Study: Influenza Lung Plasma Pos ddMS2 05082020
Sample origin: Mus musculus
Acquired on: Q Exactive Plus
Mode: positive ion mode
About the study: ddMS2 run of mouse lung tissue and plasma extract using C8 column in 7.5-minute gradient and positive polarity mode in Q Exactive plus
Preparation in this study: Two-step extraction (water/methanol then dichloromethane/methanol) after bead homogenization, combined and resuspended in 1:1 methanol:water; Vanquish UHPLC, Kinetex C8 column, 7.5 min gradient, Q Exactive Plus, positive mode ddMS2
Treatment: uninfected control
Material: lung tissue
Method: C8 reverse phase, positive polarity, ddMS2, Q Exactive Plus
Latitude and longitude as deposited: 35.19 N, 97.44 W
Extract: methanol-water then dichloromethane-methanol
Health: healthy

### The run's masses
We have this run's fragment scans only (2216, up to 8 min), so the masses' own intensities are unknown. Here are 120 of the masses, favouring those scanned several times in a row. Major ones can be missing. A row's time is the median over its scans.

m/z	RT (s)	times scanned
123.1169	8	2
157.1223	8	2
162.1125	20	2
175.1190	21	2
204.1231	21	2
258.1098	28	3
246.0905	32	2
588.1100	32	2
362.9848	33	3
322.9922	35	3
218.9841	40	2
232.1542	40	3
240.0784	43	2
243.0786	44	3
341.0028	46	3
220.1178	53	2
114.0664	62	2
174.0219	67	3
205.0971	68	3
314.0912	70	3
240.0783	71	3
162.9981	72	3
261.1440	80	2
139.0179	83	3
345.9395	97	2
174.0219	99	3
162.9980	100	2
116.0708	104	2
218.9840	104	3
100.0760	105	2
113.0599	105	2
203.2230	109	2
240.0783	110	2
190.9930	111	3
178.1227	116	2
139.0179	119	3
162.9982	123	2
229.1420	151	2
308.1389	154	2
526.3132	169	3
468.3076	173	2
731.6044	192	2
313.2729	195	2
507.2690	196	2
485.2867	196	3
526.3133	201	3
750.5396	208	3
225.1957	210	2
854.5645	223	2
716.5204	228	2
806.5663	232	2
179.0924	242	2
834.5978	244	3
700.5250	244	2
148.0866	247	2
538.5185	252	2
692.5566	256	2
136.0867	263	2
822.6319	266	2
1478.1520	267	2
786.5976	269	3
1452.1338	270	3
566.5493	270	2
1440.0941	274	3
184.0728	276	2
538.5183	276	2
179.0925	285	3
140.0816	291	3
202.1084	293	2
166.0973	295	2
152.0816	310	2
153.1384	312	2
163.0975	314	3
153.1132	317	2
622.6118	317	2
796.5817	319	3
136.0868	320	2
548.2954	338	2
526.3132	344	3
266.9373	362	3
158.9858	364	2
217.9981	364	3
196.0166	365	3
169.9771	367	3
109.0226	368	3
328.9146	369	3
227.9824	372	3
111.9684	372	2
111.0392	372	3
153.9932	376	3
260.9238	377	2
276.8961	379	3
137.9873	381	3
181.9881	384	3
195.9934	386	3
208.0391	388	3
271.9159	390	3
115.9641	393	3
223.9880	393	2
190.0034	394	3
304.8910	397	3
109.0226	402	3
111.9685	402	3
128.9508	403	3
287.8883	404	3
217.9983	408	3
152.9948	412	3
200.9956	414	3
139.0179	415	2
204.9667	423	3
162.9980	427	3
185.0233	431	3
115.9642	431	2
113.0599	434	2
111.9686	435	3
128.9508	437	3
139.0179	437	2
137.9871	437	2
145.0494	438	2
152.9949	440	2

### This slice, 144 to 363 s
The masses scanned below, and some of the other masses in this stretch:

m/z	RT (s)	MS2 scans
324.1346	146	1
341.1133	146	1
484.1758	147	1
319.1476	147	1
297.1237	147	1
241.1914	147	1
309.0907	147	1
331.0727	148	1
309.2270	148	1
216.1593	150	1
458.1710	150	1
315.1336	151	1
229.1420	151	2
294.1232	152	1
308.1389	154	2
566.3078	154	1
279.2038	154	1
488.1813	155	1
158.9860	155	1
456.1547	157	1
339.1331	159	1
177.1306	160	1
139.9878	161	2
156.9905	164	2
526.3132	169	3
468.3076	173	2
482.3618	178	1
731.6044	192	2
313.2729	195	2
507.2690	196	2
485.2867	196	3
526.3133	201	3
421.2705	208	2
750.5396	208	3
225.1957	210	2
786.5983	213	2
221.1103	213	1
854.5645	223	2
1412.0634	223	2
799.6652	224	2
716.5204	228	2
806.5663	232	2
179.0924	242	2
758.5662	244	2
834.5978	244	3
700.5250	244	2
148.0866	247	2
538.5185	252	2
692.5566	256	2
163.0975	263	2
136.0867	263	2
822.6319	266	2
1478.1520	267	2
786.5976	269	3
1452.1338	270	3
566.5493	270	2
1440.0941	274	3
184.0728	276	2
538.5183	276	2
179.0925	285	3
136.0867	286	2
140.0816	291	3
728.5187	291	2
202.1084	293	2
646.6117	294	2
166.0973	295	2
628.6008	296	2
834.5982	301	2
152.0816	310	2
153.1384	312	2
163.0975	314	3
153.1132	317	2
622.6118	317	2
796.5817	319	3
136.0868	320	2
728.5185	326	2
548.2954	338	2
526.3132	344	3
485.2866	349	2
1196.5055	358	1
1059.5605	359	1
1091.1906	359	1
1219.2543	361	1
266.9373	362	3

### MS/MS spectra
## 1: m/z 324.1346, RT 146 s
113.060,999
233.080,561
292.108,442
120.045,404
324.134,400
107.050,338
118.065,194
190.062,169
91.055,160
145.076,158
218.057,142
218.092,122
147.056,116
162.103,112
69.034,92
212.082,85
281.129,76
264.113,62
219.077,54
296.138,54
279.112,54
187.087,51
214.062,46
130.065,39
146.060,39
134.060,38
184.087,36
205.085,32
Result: The ion is C18H18N3O3+. This scan alone may not settle the call. (p = 0.92)

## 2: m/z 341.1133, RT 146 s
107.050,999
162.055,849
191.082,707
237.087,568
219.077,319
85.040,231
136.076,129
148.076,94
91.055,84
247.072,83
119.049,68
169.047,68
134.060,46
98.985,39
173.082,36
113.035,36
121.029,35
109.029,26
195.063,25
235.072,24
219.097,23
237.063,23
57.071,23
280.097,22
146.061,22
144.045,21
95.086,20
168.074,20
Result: Tentative formulas, best first: C18H17N2O5+, score 0.65. The first would be C18H16N2O5 as [M+H]+. Small ions: 107.050 C7H7O+, 91.055 C7H7+, 85.040 C3H5N2O+.

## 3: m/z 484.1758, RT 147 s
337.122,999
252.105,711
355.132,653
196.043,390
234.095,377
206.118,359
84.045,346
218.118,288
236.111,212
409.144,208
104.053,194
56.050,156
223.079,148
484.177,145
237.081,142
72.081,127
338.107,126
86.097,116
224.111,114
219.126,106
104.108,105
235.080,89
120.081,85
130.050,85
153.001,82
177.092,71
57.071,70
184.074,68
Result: Small ions: 104.108 C5H14NO+, 86.097 C5H12N+, 84.045 C4H6NO+, 72.081 C4H10N+, 56.050 C3H6N+. Often a marker: 84.045 (glutamate or glutamine fragment); isomers are possible.

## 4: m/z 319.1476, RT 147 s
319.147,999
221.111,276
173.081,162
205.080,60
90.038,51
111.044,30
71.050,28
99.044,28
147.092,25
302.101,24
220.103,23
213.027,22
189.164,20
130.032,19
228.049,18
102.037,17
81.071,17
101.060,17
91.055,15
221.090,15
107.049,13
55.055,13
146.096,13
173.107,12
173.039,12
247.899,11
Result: Small ions: 147.092 C9H11N2+, 101.060 C5H9O2+, 99.044 C5H7O2+, 81.071 C6H9+, 71.050 C4H7O+.

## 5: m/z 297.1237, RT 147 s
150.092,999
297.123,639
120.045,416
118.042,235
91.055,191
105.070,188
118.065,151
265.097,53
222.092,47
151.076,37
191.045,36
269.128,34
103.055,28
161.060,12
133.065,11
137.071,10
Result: Likely formula C17H16N2O3 ([M+H]+, ion C17H17N2O3+). (p = 0.85)

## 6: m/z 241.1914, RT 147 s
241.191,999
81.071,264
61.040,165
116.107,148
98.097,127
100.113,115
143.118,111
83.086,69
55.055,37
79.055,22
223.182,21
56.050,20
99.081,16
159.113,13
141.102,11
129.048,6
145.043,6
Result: Likely formula C13H24N2O2 ([M+H]+, ion C13H25N2O2+). This scan alone may not settle the call. (p = 0.74).
Ranked candidates for C13H24N2O2 [M+H]+:
  1-cyclohexyl-3-(4-hydroxycyclohexyl)urea, O=C(NC1CCCCC1)NC1CCC(O)CC1 0.45
  other 0.55

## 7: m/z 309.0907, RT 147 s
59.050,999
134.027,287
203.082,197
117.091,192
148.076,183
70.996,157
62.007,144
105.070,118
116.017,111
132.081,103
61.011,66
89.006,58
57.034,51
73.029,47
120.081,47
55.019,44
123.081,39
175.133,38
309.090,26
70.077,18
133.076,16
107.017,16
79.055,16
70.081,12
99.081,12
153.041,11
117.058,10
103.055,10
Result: Tentative formulas, best first: C14H17N2O4S+, score 0.17. Small ions: 132.081 C9H10N+, 117.091 C6H13O2+, 105.070 C8H9+, 59.050 C3H7O+, 57.034 C3H5O+.

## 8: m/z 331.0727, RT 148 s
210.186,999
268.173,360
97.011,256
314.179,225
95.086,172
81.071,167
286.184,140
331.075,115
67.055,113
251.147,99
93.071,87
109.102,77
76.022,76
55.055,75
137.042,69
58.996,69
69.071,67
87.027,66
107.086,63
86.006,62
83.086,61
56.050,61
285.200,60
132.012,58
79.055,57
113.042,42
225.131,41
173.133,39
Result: Small ions: 109.102 C8H13+, 95.086 C7H11+, 93.071 C7H9+, 81.071 C6H9+, 67.055 C5H7+.

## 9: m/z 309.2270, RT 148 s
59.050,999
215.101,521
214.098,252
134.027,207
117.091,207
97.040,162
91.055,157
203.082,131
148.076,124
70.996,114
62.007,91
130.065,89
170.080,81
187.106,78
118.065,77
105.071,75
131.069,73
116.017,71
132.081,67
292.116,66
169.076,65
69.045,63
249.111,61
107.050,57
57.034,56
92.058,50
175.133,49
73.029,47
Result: Ion formula probably C15H33O6+.

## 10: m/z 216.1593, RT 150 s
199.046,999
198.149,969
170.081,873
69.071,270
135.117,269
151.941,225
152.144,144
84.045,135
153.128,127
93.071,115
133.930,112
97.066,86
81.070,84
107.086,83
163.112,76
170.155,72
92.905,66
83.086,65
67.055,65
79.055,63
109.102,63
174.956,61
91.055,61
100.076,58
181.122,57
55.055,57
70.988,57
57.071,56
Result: Likely formula C11H21NO3 ([M+H]+, ion C11H22NO3+).

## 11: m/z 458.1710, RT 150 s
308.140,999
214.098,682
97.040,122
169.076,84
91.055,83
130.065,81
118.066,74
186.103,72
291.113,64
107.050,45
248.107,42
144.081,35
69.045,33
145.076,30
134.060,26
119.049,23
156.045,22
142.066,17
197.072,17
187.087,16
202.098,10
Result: Ion formula probably C26H24N3O5+. (p = 0.64)

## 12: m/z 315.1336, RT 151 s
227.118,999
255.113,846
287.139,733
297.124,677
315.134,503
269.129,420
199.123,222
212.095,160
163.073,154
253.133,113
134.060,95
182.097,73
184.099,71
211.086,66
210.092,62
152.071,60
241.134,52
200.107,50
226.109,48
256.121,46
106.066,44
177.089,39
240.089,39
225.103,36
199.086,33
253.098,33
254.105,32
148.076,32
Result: Tentatively C=CC1=C(C)C(=O)NC1=Cc1[nH]c(C=O)c(CCC(=O)O)c1C or a related isomer (C17H18N2O4, [M+H]+). (p = 0.52). Class: Tetrapyrroles and derivatives.
Ranked candidates for C17H18N2O4 [M+H]+:
  C=CC1=C(C)C(=O)NC1=Cc1[nH]c(C=O)c(CCC(=O)O)c1C 0.41
  C=CC1=C(C)C(=Cc2[nH]c(C=O)c(CCC(=O)O)c2C)NC1=O 0.23
  other 0.36

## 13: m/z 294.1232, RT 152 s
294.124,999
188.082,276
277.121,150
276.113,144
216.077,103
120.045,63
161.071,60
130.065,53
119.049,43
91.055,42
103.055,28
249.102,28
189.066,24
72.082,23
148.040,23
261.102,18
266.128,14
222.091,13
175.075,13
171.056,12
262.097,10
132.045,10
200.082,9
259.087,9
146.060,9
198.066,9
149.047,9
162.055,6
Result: Fragments: 276.113 C17H14N3O+, 188.082 C10H10N3O+. [M+H]+ of C17H15N3O2; best candidate, uncertain: 4-(6-benzyl-4-hydroxy-5-iminopyrazin-2-yl)phenol, N=c1c(Cc2ccccc2)nc(-c2ccc(O)cc2)cn1O. (p = 0.56).
Ranked candidates for C17H15N3O2 [M+H]+:
  4-(6-benzyl-4-hydroxy-5-iminopyrazin-2-yl)phenol, N=c1c(Cc2ccccc2)nc(-c2ccc(O)cc2)cn1O 0.56
  N=c1c(Cc2ccccc2)nc(-c2cccc(O)c2)cn1O (in silico) 0.03
  other 0.41

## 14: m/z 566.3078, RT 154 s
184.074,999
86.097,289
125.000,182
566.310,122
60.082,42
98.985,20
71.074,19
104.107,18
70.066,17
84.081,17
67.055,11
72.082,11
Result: Ion formula probably C24H50NNaO10P+. This ion alone may not settle the call. (p = 0.68)

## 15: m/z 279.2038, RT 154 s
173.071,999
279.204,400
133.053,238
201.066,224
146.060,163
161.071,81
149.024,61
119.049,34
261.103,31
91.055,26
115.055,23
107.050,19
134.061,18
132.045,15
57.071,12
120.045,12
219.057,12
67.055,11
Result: The ion is C14H28N2NaO2+. This ion alone may not settle the call.

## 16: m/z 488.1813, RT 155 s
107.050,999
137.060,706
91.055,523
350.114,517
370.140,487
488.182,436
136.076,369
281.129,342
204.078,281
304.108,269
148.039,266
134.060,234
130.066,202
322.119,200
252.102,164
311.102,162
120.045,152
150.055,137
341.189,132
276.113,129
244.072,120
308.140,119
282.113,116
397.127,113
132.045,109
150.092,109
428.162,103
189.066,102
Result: Ion formula probably C27H26N3O6+. (p = 0.75)

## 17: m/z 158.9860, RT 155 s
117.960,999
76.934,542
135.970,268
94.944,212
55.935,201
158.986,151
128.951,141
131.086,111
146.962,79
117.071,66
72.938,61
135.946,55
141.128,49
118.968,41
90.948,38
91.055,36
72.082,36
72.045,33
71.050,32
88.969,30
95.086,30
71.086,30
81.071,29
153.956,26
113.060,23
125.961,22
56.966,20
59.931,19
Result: Likely inorganic or metal-containing ion. (p = 0.80)

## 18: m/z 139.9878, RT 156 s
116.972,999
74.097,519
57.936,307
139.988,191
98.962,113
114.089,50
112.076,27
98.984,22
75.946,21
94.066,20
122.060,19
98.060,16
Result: Likely inorganic or metal-containing ion. This scan alone may not settle the call. (p = 0.78)

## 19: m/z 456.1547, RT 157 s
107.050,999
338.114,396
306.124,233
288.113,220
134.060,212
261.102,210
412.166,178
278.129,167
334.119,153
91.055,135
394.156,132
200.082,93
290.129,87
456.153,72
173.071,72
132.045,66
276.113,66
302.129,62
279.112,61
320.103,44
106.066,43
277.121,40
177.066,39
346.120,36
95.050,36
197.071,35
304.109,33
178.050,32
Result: Likely formula C26H21N3O5 ([M+H]+, ion C26H22N3O5+). (p = 0.89).
Ranked candidates for C26H21N3O5 [M+H]+:
  c2-hydroperoxy-coelenterazine, O=C1N2C=C(c3ccc(O)cc3)N=C(Cc3ccccc3)C2=NC1(Cc1ccc(O)cc1)OO 0.27
  coelenterazine dioxetanone, O=C1OOC1(Cc1ccc(O)cc1)Nc1ncc(-c2ccc(O)cc2)nc1Cc1ccccc1 0.25
  other 0.48

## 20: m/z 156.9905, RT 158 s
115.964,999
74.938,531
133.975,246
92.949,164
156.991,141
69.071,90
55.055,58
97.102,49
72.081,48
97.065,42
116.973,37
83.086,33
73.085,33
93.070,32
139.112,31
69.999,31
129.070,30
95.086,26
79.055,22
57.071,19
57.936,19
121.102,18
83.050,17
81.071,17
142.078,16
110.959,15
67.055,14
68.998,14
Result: Likely inorganic or metal-containing ion. (p = 0.80)

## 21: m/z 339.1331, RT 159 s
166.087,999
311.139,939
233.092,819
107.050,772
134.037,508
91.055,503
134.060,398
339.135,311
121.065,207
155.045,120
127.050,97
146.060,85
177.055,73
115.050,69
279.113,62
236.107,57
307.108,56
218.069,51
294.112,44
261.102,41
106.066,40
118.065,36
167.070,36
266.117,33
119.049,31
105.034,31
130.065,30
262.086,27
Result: Ion formula probably C19H19N2O4+. This scan alone may not settle the call. (p = 0.69)

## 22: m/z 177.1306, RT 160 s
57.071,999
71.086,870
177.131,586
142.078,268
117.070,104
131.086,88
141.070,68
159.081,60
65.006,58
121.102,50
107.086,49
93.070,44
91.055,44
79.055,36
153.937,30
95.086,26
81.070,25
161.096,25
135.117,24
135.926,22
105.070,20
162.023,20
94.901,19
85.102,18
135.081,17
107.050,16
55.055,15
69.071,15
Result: Peaks explained: 71.086 C5H11+, 65.006 CH5OS+, 57.071 C4H9+. Likely formula C9H20OS ([M+H]+, ion C9H21OS+). (p = 0.90)

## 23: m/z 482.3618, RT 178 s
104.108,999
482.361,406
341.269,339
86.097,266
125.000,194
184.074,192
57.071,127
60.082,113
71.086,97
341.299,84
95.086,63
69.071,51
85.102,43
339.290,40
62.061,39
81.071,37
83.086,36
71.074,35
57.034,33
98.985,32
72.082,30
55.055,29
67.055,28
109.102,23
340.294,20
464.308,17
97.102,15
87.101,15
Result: Tentative: LPC O-16:0 (C24H52NO6P, [M+H]+).

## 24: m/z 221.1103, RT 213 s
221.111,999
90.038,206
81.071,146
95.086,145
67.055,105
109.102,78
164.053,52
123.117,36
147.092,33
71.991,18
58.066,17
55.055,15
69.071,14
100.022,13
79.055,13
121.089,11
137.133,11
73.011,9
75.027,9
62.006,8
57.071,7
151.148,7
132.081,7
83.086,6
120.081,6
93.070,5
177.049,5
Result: [M+H]+ of C12H16N2S, probably Xylazine, Cc1cccc(C)c1NC1=NCCCS1. (p = 0.78). Class: Benzene and substituted derivatives.
Ranked candidates for C12H16N2S [M+H]+:
  Xylazine, Cc1cccc(C)c1NC1=NCCCS1 0.78
  other 0.22

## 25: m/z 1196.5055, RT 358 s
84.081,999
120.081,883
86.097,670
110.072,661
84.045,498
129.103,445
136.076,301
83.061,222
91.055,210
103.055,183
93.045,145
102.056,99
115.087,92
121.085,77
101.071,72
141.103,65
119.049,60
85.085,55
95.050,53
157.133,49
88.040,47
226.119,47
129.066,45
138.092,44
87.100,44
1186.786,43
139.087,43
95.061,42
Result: Small ions: 120.081 C8H10N+, 110.072 C5H8N3+, 86.097 C5H12N+, 84.081 C5H10N+, 84.045 C4H6NO+. Often a marker: 120.081 (phenylalanine immonium), 110.072 (histidine immonium), 86.097 (leucine or isoleucine immonium); isomers are possible.

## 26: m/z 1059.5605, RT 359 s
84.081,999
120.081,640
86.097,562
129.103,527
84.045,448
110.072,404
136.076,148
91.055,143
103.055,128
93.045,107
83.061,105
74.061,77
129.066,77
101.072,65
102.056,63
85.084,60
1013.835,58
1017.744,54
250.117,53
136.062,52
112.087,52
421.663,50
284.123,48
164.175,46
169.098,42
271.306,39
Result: Small ions: 120.081 C8H10N+, 110.072 C5H8N3+, 86.097 C5H12N+, 84.081 C5H10N+, 84.045 C4H6NO+. Often a marker: 120.081 (phenylalanine immonium), 110.072 (histidine immonium), 86.097 (leucine or isoleucine immonium); isomers are possible.

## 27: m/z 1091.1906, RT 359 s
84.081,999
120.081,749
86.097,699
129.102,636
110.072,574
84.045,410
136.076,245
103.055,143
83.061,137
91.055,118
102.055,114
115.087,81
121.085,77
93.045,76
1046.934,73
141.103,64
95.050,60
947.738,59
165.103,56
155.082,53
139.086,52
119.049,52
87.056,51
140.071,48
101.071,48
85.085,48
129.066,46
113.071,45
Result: Small ions: 120.081 C8H10N+, 110.072 C5H8N3+, 86.097 C5H12N+, 84.081 C5H10N+, 84.045 C4H6NO+. Often a marker: 120.081 (phenylalanine immonium), 110.072 (histidine immonium), 86.097 (leucine or isoleucine immonium); isomers are possible.

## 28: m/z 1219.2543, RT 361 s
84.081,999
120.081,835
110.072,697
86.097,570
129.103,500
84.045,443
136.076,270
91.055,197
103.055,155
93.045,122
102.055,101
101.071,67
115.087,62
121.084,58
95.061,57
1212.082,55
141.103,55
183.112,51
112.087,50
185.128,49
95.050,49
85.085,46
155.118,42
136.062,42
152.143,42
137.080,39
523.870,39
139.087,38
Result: Small ions: 120.081 C8H10N+, 110.072 C5H8N3+, 86.097 C5H12N+, 84.081 C5H10N+, 84.045 C4H6NO+. Often a marker: 120.081 (phenylalanine immonium), 110.072 (histidine immonium), 86.097 (leucine or isoleucine immonium); isomers are possible.

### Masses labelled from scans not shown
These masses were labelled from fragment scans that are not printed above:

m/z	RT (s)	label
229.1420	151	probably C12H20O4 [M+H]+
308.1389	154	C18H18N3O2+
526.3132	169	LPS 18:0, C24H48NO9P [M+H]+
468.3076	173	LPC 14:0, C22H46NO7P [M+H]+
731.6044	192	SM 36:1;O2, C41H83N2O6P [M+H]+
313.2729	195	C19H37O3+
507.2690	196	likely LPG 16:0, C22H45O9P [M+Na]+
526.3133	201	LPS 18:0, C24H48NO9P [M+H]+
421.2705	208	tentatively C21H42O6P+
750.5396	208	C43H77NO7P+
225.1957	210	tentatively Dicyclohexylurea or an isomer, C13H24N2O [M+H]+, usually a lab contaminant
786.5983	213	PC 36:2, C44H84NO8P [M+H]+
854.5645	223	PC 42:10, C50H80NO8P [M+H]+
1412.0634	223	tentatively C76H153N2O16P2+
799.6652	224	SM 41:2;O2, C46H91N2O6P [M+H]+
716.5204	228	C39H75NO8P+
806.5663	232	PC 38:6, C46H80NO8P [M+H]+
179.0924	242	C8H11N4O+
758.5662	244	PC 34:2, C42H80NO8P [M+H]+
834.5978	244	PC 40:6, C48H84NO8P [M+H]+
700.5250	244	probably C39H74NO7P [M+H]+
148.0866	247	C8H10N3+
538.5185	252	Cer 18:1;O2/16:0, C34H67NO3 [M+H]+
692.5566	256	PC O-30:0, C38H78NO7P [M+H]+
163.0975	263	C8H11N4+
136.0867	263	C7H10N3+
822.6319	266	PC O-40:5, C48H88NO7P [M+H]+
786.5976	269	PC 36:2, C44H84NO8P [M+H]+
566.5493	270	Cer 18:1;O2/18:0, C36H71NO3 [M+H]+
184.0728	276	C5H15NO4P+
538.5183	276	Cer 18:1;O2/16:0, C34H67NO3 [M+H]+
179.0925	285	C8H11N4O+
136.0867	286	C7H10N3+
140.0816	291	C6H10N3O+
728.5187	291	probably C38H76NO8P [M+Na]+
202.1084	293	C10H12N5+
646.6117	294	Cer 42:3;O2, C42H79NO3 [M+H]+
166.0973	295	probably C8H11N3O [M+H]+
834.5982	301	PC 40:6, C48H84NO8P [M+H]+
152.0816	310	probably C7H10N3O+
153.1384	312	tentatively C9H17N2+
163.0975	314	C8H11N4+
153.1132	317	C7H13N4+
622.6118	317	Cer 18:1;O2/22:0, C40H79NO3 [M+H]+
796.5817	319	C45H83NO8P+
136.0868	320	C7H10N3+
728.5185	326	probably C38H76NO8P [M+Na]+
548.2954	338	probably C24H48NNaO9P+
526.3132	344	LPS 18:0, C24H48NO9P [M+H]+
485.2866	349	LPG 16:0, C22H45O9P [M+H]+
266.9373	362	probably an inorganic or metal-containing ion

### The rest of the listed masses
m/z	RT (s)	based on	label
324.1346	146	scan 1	probably C18H18N3O3+
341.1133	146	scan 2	not assigned
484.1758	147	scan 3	not assigned
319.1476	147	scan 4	not assigned
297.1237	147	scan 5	probably C17H16N2O3 [M+H]+
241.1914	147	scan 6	probably C13H24N2O2 [M+H]+
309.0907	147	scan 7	not assigned
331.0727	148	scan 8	not assigned
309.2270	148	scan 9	tentatively C15H33O6+
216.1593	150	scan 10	probably C11H21NO3 [M+H]+
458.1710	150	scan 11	tentatively C26H24N3O5+
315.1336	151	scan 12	tentatively C=CC1=C(C)C(=O)NC1=Cc1[nH]c(C=O)c(CCC(=O)O)c1C or an isomer, C17H18N2O4 [M+H]+
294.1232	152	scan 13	tentatively 4-(6-benzyl-4-hydroxy-5-iminopyrazin-2-yl)phenol, C17H15N3O2 [M+H]+
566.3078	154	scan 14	tentatively C24H50NNaO10P+
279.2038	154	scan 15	probably C14H28N2NaO2+
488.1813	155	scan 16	tentatively C27H26N3O6+
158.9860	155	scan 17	probably an inorganic or metal-containing ion
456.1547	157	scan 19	probably C26H21N3O5 [M+H]+
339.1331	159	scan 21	tentatively C19H19N2O4+
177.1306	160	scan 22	probably C9H20OS [M+H]+
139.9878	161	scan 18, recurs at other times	probably an inorganic or metal-containing ion (perhaps background, or a peak's tail)
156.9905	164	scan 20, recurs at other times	probably an inorganic or metal-containing ion (perhaps background, or a peak's tail)
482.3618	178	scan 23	tentatively LPC O-16:0 or an isomer, C24H52NO6P [M+H]+
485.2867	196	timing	probably [M+H]+ of the molecule that gives 507.2690 (likely LPG 16:0)
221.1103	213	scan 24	likely Xylazine, C12H16N2S [M+H]+
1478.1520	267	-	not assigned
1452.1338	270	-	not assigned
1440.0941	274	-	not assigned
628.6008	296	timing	probably [M+H-H2O]+ of the molecule that gives 646.6117 (Cer 42:3;O2)
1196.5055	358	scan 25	not assigned
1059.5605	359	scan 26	not assigned
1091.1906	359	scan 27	not assigned
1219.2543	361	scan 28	not assigned

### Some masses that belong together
- At 196 s, 2 masses probably come from one molecule, likely LPG 16:0 (C22H45O9P): 507.2690 [M+Na]+ and 485.2867 [M+H]+.
- At 294 s, 2 masses probably come from one molecule, Cer 42:3;O2 (C42H79NO3): 646.6117 [M+H]+ and 628.6008 [M+H-H2O]+.